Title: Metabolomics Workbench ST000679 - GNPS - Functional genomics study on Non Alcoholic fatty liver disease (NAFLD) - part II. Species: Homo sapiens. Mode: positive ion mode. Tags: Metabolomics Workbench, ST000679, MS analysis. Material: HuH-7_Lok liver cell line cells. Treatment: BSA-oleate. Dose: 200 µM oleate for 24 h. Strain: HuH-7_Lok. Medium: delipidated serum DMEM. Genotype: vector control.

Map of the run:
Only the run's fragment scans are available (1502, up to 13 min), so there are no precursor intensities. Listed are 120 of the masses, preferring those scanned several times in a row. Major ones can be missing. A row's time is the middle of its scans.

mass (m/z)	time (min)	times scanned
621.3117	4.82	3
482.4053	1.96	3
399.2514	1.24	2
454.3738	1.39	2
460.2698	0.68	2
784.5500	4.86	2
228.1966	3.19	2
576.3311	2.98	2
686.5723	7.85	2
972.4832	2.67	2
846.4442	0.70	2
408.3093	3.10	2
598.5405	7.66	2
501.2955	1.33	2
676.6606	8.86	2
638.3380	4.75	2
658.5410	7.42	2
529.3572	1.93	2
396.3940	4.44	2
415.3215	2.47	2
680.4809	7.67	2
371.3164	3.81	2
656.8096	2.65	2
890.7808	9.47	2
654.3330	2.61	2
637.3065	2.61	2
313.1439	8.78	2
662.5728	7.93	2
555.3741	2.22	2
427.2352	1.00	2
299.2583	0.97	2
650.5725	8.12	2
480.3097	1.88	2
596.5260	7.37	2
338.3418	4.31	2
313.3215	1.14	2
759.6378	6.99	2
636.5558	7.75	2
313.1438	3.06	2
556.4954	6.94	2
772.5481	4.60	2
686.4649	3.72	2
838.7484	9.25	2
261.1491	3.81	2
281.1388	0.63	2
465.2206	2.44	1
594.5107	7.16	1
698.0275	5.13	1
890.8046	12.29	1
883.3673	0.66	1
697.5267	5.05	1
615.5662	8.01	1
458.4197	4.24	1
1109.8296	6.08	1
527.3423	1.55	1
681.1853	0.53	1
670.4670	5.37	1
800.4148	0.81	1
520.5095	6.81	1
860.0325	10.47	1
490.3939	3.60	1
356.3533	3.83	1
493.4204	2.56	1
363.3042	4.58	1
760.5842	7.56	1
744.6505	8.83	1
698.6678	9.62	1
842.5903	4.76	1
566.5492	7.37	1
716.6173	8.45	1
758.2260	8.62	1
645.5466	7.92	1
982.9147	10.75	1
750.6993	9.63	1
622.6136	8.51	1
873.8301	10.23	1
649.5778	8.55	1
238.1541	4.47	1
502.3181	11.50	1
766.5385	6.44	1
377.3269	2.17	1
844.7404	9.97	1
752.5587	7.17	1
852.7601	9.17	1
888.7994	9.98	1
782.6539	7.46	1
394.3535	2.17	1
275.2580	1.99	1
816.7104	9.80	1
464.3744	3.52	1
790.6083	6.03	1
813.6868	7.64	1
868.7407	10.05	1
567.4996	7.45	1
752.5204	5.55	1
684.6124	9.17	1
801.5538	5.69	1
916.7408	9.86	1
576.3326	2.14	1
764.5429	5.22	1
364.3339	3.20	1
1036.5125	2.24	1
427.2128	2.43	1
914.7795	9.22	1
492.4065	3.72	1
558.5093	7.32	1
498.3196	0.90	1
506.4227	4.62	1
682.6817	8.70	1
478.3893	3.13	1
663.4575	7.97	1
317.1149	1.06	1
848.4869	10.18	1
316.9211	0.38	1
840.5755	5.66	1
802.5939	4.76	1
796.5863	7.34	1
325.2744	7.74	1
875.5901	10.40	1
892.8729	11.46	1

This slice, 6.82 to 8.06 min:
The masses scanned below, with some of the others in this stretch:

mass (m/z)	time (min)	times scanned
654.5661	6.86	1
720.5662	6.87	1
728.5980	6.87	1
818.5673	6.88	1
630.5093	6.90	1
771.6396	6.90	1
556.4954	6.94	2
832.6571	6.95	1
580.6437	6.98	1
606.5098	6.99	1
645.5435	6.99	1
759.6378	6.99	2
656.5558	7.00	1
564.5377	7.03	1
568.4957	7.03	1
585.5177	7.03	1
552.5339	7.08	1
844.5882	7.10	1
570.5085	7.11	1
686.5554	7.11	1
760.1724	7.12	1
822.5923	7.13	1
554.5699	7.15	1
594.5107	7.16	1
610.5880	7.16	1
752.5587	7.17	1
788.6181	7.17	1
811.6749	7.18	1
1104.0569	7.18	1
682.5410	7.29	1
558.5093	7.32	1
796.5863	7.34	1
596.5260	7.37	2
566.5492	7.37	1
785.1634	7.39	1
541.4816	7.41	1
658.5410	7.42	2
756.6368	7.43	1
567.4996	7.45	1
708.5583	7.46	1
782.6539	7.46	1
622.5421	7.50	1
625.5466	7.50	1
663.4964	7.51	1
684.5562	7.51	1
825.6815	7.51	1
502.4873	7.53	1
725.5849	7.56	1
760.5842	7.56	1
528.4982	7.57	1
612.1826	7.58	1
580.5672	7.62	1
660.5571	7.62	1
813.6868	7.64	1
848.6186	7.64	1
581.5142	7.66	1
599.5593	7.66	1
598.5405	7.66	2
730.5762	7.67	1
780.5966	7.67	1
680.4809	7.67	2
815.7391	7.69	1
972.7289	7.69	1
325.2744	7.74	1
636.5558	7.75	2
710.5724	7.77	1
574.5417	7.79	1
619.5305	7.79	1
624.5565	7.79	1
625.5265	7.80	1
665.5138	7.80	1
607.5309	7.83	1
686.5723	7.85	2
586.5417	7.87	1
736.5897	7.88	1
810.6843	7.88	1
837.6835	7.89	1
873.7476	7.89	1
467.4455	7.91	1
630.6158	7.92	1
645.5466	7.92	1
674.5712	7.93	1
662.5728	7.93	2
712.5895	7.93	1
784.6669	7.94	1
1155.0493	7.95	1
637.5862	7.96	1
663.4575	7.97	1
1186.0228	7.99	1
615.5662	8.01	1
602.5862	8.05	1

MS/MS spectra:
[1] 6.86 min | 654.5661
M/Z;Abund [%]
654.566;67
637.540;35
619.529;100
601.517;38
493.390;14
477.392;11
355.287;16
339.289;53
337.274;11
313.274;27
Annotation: Ion C39H76NO6+, likely [M+NH4]+ of C39H72O6; structure open.
Peaks:
654.566 = C39H76NO6+ (precursor)
637.540 = C39H73O6+ (loss of NH3)
619.529 = C39H71O5+ (loss of H2O + NH3)
601.517 = C39H69O4+ (loss of 2 H2O + NH3)
355.287 = C24H37NO+•
339.289 = C21H39O3+
337.274 = C21H37O3+
313.274 = C19H37O3+

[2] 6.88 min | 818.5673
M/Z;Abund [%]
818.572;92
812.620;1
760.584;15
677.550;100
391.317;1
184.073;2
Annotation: Level 3: PE 42:7 | C47H80NO8P | [M+H]+.
Peaks:
818.572 = C47H81NO8P+ (precursor)
677.550 = C45H73O4+ (loss of C2H8NO4P)

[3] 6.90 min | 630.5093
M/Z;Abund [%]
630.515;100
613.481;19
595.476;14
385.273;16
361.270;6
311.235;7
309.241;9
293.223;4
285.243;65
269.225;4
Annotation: Level 3: DG 14:0_22:6 | C39H64O5 | [M+NH4]+.
Peaks:
630.515 = C39H68NO5+ (precursor)
613.481 = C39H65O5+ (loss of NH3)
595.476 = C39H63O4+ (loss of H2O + NH3)
385.273 = C25H37O3+
311.235 = C22H31O+
309.241 = C19H33O3+
285.243 = C17H33O3+
269.225 = C20H29+

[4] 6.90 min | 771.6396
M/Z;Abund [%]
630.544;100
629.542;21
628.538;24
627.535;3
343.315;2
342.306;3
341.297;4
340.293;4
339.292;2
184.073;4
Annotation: Tentatively the lipid SM 39:2;O2 (C44H87N2O6P, [M+H]+).
Peaks:
184.073 = C5H15NO4P+

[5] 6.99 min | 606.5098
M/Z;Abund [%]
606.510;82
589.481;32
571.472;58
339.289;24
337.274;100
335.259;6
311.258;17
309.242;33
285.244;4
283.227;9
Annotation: The fragments point to diacylglycerol: DG 16:2_18:2, C37H64O5, [M+NH4]+.
Peaks:
606.510 = C37H68NO5+ (precursor)
589.481 = C37H65O5+ (loss of NH3)
571.472 = C37H63O4+ (loss of H2O + NH3)
339.289 = C21H39O3+
337.274 = C21H37O3+
335.259 = C21H35O3+
311.258 = C19H35O3+
309.242 = C19H33O3+
285.244 = C17H33O3+
283.227 = C17H31O3+

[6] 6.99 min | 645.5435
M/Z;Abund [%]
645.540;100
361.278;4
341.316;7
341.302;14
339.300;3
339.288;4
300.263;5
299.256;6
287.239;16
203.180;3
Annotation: Not annotated.

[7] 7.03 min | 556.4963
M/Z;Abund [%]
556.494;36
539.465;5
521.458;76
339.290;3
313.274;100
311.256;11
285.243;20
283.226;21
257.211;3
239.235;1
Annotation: Level 3: DG 30:1 | C33H62O5 | [M+NH4]+.
Peaks:
556.494 = C33H66NO5+ (precursor)
539.465 = C33H63O5+ (loss of NH3)
521.458 = C33H61O4+ (loss of H2O + NH3)
313.274 = C19H37O3+
311.256 = C19H35O3+
285.243 = C17H33O3+
283.226 = C17H31O3+

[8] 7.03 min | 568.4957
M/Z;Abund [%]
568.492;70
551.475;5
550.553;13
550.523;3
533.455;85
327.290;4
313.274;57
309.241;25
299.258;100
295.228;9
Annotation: Lipid: DG 31:2 (C34H62O5, [M+NH4]+).
Peaks:
568.492 = C34H66NO5+ (precursor)
533.455 = C34H61O4+ (loss of H2O + NH3)
327.290 = C20H39O3+
313.274 = C19H37O3+
309.241 = C19H33O3+
299.258 = C18H35O3+
295.228 = C18H31O3+

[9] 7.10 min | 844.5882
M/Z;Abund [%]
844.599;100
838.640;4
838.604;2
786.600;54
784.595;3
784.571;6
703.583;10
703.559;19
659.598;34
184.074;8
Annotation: Fragments are those of a phosphatidylethanolamine. Mass fits PE 44:8, C49H82NO8P, as [M+H]+.
Peaks:
659.598 = C43H79O4+ (loss of C6H4NO4P)

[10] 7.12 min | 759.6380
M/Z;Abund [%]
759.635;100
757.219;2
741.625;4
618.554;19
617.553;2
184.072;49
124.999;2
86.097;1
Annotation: Fragments are those of a sphingomyelin. Mass fits SM 38:1;O2, C43H87N2O6P, as [M+H]+. Sum composition; the individual chains are not resolved.
Peaks:
759.635 = C43H88N2O6P+ (precursor)
741.625 = C43H86N2O5P+ (loss of H2O)
184.072 = C5H15NO4P+

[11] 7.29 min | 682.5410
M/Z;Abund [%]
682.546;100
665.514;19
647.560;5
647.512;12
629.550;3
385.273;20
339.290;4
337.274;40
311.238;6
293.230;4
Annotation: Mass differences fit NH3 to 665.514.

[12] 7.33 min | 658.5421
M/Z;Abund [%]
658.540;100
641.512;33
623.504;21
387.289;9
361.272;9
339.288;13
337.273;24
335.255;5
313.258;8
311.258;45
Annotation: Lipid: DG 38:6 (C41H68O5, [M+NH4]+).
Peaks:
658.540 = C41H72NO5+ (precursor)
641.512 = C41H69O5+ (loss of NH3)
623.504 = C41H67O4+ (loss of H2O + NH3)
387.289 = C25H39O3+
361.272 = C23H37O3+
339.288 = C21H39O3+
337.273 = C21H37O3+
311.258 = C19H35O3+

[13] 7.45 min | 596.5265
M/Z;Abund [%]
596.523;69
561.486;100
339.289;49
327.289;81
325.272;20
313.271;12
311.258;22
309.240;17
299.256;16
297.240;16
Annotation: [M+NH4]+ of DG 33:2, C36H66O5 (rule-based lipid annotation).
Peaks:
596.523 = C36H70NO5+ (precursor)
561.486 = C36H65O4+ (loss of H2O + NH3)
339.289 = C21H39O3+
327.289 = C20H39O3+
325.272 = C20H37O3+
311.258 = C19H35O3+
299.256 = C18H35O3+
297.240 = C18H33O3+

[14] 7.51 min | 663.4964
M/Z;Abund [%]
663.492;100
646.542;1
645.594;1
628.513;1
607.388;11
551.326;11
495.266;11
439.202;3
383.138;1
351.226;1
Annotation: Ion formula C41H68NaO5+; adduct and structure open. Another ion of the same compound would help confirm this.

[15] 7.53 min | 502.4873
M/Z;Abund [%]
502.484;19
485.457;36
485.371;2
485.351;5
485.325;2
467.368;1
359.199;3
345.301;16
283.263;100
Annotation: Ion C30H64NO4+, likely [M+NH4]+ of C30H60O4; structure open. Much of the strong signal is not assigned to this ion.

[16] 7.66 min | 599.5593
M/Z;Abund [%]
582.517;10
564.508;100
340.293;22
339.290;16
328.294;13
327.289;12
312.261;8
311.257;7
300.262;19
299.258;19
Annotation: Ranked ion formulas (unconfirmed): C37H75O5+ 0.32.

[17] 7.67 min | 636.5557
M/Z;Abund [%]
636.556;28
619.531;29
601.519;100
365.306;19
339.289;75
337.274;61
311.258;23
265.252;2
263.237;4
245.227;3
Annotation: [M+NH4]+ of DG 18:1_18:2, C39H70O5 (rule-based lipid annotation). Chain lengths come from the fragments; sn-positions and double-bond positions are open.
Peaks:
636.556 = C39H74NO5+ (precursor)
619.531 = C39H71O5+ (loss of NH3)
601.519 = C39H69O4+ (loss of H2O + NH3)
365.306 = C23H41O3+
339.289 = C21H39O3+
337.274 = C21H37O3+
311.258 = C19H35O3+
263.237 = C18H31O+

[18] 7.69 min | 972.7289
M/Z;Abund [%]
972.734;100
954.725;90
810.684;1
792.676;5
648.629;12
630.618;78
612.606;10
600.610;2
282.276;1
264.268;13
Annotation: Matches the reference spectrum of Hex2Cer 18:1;O2/24:1: C54H101NO13, ion [M+H]+.
Peaks:
972.734 = C54H102NO13+ (precursor)
954.725 = C54H100NO12+ (loss of H2O)
792.676 = C48H90NO7+ (loss of C6H12O6)
630.618 = C42H80NO2+
612.606 = C42H78NO+
600.610 = C41H78NO+
264.268 = C18H34N+

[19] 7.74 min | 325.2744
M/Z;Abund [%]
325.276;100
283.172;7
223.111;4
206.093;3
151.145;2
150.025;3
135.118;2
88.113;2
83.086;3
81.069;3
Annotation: Ion formula C20H37O3+; adduct and structure open. Possibly formed in the source.

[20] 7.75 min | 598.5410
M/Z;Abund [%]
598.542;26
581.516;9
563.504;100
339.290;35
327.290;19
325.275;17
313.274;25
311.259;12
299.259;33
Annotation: Level 3: DG 33:1 | C36H68O5 | [M+NH4]+.
Peaks:
598.542 = C36H72NO5+ (precursor)
581.516 = C36H69O5+ (loss of NH3)
563.504 = C36H67O4+ (loss of H2O + NH3)
339.290 = C21H39O3+
327.290 = C20H39O3+
325.275 = C20H37O3+
313.274 = C19H37O3+
311.259 = C19H35O3+
299.259 = C18H35O3+

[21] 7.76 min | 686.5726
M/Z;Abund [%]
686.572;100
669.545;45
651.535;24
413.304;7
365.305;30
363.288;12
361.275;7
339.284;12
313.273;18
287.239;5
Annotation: Lipid: DG 40:6 (C43H72O5, [M+NH4]+). Only the total of carbons and double bonds is known.
Peaks:
686.572 = C43H76NO5+ (precursor)
669.545 = C43H73O5+ (loss of NH3)
651.535 = C43H71O4+ (loss of H2O + NH3)
413.304 = C27H41O3+
365.305 = C23H41O3+
363.288 = C23H39O3+
361.275 = C23H37O3+
313.273 = C19H37O3+

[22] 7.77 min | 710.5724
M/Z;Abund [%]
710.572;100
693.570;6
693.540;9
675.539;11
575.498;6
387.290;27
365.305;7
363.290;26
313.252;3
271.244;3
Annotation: Ion formula C45H76NO5+; adduct and structure open. Class: Glycerolipids.
Peaks:
710.572 = C45H76NO5+ (precursor)
693.570 = C45H75NO4+•
675.539 = C45H71O4+ (loss of H2O + NH3)
387.290 = C25H39O3+
365.305 = C23H41O3+
363.290 = C23H39O3+
313.252 = C22H33O+

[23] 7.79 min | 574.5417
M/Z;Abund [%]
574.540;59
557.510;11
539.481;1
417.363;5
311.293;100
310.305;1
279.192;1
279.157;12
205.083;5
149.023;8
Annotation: Ion C34H72NO5+, likely [M+NH4]+ of C34H68O5; structure open.
Candidates for C34H68O5 [M+NH4]+, with the chance of each:
2-[2-(2-decoxyethoxy)ethoxy]ethyl octadecanoate, CCCCCCCCCCCCCCCCCC(=O)OCCOCCOCCOCCCCCCCCCC 0.46
hexadecyl 4-[2-(2-decoxyethoxy)ethoxy]butanoate, CCCCCCCCCCCCCCCCOC(=O)CCCOCCOCCOCCCCCCCCCC 0.06
2-hexyldecyl 4-[2-(2-decoxyethoxy)ethoxy]butanoate, CCCCCCCCCCOCCOCCOCCCC(=O)OCC(CCCCCC)CCCCCCCC 0.05
not listed 0.43
Peaks:
574.540 = C34H72NO5+ (precursor)
557.510 = C34H69O5+ (loss of NH3)
311.293 = C20H39O2+

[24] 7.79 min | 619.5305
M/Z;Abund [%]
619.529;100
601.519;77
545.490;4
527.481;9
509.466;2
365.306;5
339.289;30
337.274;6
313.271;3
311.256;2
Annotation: Appears at about the same time as scan 17, and the two masses fit one molecule, C39H70O5, as [M+NH4]+ there and [M+H]+ here. So this ion is probably C39H71O5+.
Peaks:
619.529 = C39H71O5+ (precursor)
601.519 = C39H69O4+ (loss of H2O)
545.490 = C36H65O3+ (loss of C3H6O2)
527.481 = C36H63O2+ (loss of C3H8O3)
365.306 = C23H41O3+
339.289 = C21H39O3+
337.274 = C21H37O3+

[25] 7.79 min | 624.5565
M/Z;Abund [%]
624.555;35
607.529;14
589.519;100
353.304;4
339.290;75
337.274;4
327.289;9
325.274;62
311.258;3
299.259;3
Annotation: Level 3: DG 17:1_18:1 | C38H70O5 | [M+NH4]+.
Peaks:
624.555 = C38H74NO5+ (precursor)
607.529 = C38H71O5+ (loss of NH3)
589.519 = C38H69O4+ (loss of H2O + NH3)
339.290 = C21H39O3+
337.274 = C21H37O3+
327.289 = C20H39O3+
325.274 = C20H37O3+

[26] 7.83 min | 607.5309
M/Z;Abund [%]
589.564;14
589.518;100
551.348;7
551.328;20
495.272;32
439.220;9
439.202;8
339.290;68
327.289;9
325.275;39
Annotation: Comes out with scan 25, and the two masses fit one molecule, C38H70O5, as [M+NH4]+ there and [M+H]+ here. The ion is then C38H71O5+.
Peaks:
589.518 = C38H69O4+ (loss of H2O)
339.290 = C21H39O3+
327.289 = C20H39O3+
325.275 = C20H37O3+

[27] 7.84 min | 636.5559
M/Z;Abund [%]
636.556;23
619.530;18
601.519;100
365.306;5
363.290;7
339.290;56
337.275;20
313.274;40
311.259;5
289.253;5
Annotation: Fragments are those of a diacylglycerol. Mass fits DG 36:3, C39H70O5, as [M+NH4]+.
Peaks:
636.556 = C39H74NO5+ (precursor)
619.530 = C39H71O5+ (loss of NH3)
601.519 = C39H69O4+ (loss of H2O + NH3)
365.306 = C23H41O3+
363.290 = C23H39O3+
339.290 = C21H39O3+
337.275 = C21H37O3+
313.274 = C19H37O3+
311.259 = C19H35O3+
289.253 = C20H33O+

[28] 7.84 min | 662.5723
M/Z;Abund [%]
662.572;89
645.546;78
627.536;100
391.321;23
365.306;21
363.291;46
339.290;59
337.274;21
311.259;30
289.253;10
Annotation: diacylglycerol; DG 38:4; C41H72O5; [M+NH4]+.
Peaks:
662.572 = C41H76NO5+ (precursor)
645.546 = C41H73O5+ (loss of NH3)
627.536 = C41H71O4+ (loss of H2O + NH3)
391.321 = C25H43O3+
365.306 = C23H41O3+
363.291 = C23H39O3+
339.290 = C21H39O3+
337.274 = C21H37O3+
311.259 = C19H35O3+
289.253 = C20H33O+

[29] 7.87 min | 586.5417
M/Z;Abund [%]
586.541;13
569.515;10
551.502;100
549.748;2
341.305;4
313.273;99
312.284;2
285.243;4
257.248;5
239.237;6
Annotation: The fragments point to diacylglycerol: DG 16:0_16:0, C35H68O5, [M+NH4]+.
Peaks:
586.541 = C35H72NO5+ (precursor)
569.515 = C35H69O5+ (loss of NH3)
551.502 = C35H67O4+ (loss of H2O + NH3)
313.273 = C19H37O3+
257.248 = C16H33O2+
239.237 = C16H31O+

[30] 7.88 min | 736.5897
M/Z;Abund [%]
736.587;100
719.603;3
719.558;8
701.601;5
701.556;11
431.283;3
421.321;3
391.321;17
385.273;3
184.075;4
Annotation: Tentative composition C47H78NO5+.
Peaks:
736.587 = C47H78NO5+ (precursor)
719.558 = C47H75O5+ (loss of NH3)
391.321 = C25H43O3+
385.273 = C25H37O3+
184.075 = C12H10NO+

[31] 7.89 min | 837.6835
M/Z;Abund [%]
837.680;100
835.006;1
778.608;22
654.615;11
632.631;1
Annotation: [M+Na]+ of SM 42:1;O2, C47H95N2O6P.
Peaks:
837.680 = C47H95N2NaO6P+ (precursor)
778.608 = C44H86NNaO6P+ (loss of C3H9N)

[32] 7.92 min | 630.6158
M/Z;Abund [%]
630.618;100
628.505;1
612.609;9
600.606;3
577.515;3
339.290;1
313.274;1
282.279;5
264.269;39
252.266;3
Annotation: Ion formula C42H80NO2+; adduct and structure open. Class: Sphingolipids.
Peaks:
630.618 = C42H80NO2+ (precursor)
612.609 = C42H78NO+ (loss of H2O)
600.606 = C41H78NO+ (loss of CH2O)
282.279 = C18H36NO+
264.269 = C18H34N+

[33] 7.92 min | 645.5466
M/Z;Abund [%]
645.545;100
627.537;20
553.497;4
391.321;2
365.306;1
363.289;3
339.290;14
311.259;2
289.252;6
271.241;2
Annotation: Elutes with scan 28, and the two masses fit one molecule, C41H72O5, as [M+NH4]+ there and [M+H]+ here. That would make the ion C41H73O5+.
Peaks:
645.545 = C41H73O5+ (precursor)
627.537 = C41H71O4+ (loss of H2O)
553.497 = C38H65O2+ (loss of C3H8O3)
391.321 = C25H43O3+
365.306 = C23H41O3+
363.289 = C23H39O3+
339.290 = C21H39O3+
311.259 = C19H35O3+
289.252 = C20H33O+
271.241 = C20H31+

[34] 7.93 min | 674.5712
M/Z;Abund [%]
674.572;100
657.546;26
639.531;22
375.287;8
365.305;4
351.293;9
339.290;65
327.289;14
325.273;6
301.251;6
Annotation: DG 18:1_21:4, C42H72O5, [M+NH4]+; diacylglycerol by its class-specific fragments.
Peaks:
674.572 = C42H76NO5+ (precursor)
657.546 = C42H73O5+ (loss of NH3)
639.531 = C42H71O4+ (loss of H2O + NH3)
375.287 = C24H39O3+
365.305 = C23H41O3+
351.293 = C25H37N+•
339.290 = C21H39O3+
327.289 = C20H39O3+
325.273 = C20H37O3+
301.251 = C21H33O+

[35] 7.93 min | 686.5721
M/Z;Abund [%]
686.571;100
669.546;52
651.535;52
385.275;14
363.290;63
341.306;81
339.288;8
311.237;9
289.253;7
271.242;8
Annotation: Lipid: DG 40:6 (C43H72O5, [M+NH4]+).
Peaks:
686.571 = C43H76NO5+ (precursor)
669.546 = C43H73O5+ (loss of NH3)
651.535 = C43H71O4+ (loss of H2O + NH3)
385.275 = C25H37O3+
363.290 = C23H39O3+
341.306 = C21H41O3+
339.288 = C21H39O3+
311.237 = C22H31O+
289.253 = C20H33O+
271.242 = C20H31+

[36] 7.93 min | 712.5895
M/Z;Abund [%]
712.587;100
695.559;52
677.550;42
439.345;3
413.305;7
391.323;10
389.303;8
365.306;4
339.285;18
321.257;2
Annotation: Ion C45H78NO5+, likely [M+NH4]+ of C45H74O5; structure open. Class: Glycerolipids.
Peaks:
712.587 = C45H78NO5+ (precursor)
695.559 = C45H75O5+ (loss of NH3)
677.550 = C45H73O4+ (loss of H2O + NH3)
413.305 = C27H41O3+
391.323 = C28H41N+•
389.303 = C25H41O3+
365.306 = C23H41O3+
321.257 = C24H33+

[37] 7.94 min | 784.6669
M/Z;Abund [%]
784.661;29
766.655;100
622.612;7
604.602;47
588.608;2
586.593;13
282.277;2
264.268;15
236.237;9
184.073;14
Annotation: Ion C46H90NO8+, likely [M+H]+ of C46H89NO8; structure open. Class: Sphingolipids.
Peaks:
784.661 = C46H90NO8+ (precursor)
766.655 = C46H88NO7+ (loss of H2O)
622.612 = C40H80NO3+ (loss of C6H10O5)
604.602 = C40H78NO2+ (loss of C6H12O6)
586.593 = C40H76NO+ (loss of C6H14O7)
264.268 = C18H34N+
236.237 = C16H30N+

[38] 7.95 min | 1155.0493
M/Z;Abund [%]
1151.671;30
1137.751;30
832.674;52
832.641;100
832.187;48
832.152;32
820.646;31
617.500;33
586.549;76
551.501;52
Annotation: Appears at about the same time as scan 29, and the two masses fit one molecule, C35H68O5, as [M+NH4]+ there and [2M+NH4]+ here. The ion is then C70H140NO10+.

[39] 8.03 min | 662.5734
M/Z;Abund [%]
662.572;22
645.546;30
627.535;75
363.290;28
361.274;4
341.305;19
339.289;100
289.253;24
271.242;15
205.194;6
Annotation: diacylglycerol; DG 18:1_20:3; C41H72O5; [M+NH4]+.
Peaks:
662.572 = C41H76NO5+ (precursor)
645.546 = C41H73O5+ (loss of NH3)
627.535 = C41H71O4+ (loss of H2O + NH3)
363.290 = C23H39O3+
361.274 = C23H37O3+
341.305 = C21H41O3+
339.289 = C21H39O3+
289.253 = C20H33O+
271.242 = C20H31+
205.194 = C15H25+

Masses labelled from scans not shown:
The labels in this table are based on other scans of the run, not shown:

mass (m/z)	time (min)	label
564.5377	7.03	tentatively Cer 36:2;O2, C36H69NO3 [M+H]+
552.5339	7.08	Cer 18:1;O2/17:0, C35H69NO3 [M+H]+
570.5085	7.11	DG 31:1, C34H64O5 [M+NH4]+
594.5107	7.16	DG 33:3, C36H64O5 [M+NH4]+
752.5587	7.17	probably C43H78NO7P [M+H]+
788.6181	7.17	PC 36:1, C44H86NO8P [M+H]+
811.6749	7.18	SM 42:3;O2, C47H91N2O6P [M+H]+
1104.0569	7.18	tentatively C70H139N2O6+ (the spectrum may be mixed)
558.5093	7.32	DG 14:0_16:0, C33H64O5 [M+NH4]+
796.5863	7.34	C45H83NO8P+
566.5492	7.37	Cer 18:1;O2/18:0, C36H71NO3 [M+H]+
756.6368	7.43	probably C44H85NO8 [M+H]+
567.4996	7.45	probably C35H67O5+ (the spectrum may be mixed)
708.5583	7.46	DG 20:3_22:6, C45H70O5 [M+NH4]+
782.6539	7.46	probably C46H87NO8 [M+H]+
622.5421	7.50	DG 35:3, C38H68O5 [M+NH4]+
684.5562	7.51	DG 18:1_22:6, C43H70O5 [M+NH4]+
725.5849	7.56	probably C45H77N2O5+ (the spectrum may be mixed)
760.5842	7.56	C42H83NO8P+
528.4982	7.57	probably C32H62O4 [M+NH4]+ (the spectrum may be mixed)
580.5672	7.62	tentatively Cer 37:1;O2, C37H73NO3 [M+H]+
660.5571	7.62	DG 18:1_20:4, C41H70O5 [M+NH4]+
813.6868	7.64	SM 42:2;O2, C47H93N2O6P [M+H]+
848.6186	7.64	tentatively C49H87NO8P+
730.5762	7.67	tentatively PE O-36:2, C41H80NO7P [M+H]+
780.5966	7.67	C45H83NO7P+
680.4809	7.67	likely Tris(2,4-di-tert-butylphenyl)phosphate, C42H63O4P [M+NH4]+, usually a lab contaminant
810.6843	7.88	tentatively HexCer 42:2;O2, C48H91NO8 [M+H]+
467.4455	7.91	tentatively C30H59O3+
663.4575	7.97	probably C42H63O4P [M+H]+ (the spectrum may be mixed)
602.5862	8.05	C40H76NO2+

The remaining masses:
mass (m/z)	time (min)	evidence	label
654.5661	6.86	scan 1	probably C39H72O6 [M+NH4]+
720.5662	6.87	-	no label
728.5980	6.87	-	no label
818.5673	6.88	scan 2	PE 42:7, C47H80NO8P [M+H]+
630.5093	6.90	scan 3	DG 14:0_22:6, C39H64O5 [M+NH4]+
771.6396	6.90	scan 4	tentatively SM 39:2;O2, C44H87N2O6P [M+H]+
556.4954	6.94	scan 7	DG 30:1, C33H62O5 [M+NH4]+
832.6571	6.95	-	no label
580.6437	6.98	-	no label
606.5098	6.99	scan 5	DG 16:2_18:2, C37H64O5 [M+NH4]+
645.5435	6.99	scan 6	no label
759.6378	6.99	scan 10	SM 38:1;O2, C43H87N2O6P [M+H]+
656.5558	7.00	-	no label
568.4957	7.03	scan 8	DG 31:2, C34H62O5 [M+NH4]+
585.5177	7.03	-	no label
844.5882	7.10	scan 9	PE 44:8, C49H82NO8P [M+H]+
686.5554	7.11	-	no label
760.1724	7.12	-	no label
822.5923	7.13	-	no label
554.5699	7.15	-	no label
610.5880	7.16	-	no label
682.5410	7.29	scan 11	no label
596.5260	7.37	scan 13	DG 33:2, C36H66O5 [M+NH4]+
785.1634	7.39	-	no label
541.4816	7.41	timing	probably [M+H]+ of the molecule that gives 558.5093 (DG 14:0_16:0)
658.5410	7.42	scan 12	DG 38:6, C41H68O5 [M+NH4]+
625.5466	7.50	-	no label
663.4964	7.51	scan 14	probably C41H68NaO5+
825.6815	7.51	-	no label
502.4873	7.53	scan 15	probably C30H60O4 [M+NH4]+ (the spectrum may be mixed)
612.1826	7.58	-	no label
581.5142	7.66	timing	probably [M+H]+ of the molecule that gives 598.5405 (DG 33:1)
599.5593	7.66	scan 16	no label
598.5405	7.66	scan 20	DG 33:1, C36H68O5 [M+NH4]+
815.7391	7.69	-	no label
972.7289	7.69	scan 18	putatively Hex2Cer 18:1;O2/24:1, C54H101NO13 [M+H]+
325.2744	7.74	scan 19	probably C20H37O3+
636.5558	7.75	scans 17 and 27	DG 18:1_18:2, C39H70O5 [M+NH4]+
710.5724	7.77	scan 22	C45H76NO5+
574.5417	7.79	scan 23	probably C34H68O5 [M+NH4]+
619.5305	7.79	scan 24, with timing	probably [M+H]+ of the molecule that gives 636.5558 (DG 18:1_18:2)
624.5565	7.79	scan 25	DG 17:1_18:1, C38H70O5 [M+NH4]+
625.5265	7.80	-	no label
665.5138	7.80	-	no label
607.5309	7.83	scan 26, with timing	probably [M+H]+ of the molecule that gives 624.5565 (DG 17:1_18:1)
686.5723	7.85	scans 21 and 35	DG 40:6, C43H72O5 [M+NH4]+
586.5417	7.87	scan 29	DG 16:0_16:0, C35H68O5 [M+NH4]+
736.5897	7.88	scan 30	tentatively C47H78NO5+
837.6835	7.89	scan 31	SM 42:1;O2, C47H95N2O6P [M+Na]+
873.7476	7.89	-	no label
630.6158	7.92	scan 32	C42H80NO2+
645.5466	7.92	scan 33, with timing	probably [M+H]+ of the molecule that gives 662.5728 (DG 38:4)
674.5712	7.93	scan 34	DG 18:1_21:4, C42H72O5 [M+NH4]+
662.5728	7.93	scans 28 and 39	DG 38:4, C41H72O5 [M+NH4]+
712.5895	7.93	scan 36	probably C45H74O5 [M+NH4]+
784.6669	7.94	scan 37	probably C46H89NO8 [M+H]+
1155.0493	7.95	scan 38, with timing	probably [2M+NH4]+ of the molecule that gives 586.5417 (DG 16:0_16:0)
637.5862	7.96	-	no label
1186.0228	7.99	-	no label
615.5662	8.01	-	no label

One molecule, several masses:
- At 7.32 min, 2 masses probably come from one molecule, DG 14:0_16:0 (C33H64O5): 558.5093 [M+NH4]+ and 541.4816 [M+H]+.
- At 7.66 min, 2 masses probably come from one molecule, DG 33:1 (C36H68O5): 598.5405 [M+NH4]+ and 581.5142 [M+H]+.
- At 7.75 min, 2 masses probably come from one molecule, DG 18:1_18:2 (C39H70O5): 636.5558 [M+NH4]+ and 619.5305 [M+H]+.
- At 7.79 min, 2 masses probably come from one molecule, DG 17:1_18:1 (C38H70O5): 624.5565 [M+NH4]+ and 607.5309 [M+H]+.
- At 7.87 min, 2 masses probably come from one molecule, DG 16:0_16:0 (C35H68O5): 586.5417 [M+NH4]+ and 1155.0493 [2M+NH4]+.
- At 7.93 min, 2 masses probably come from one molecule, DG 38:4 (C41H72O5): 662.5728 [M+NH4]+ and 645.5466 [M+H]+.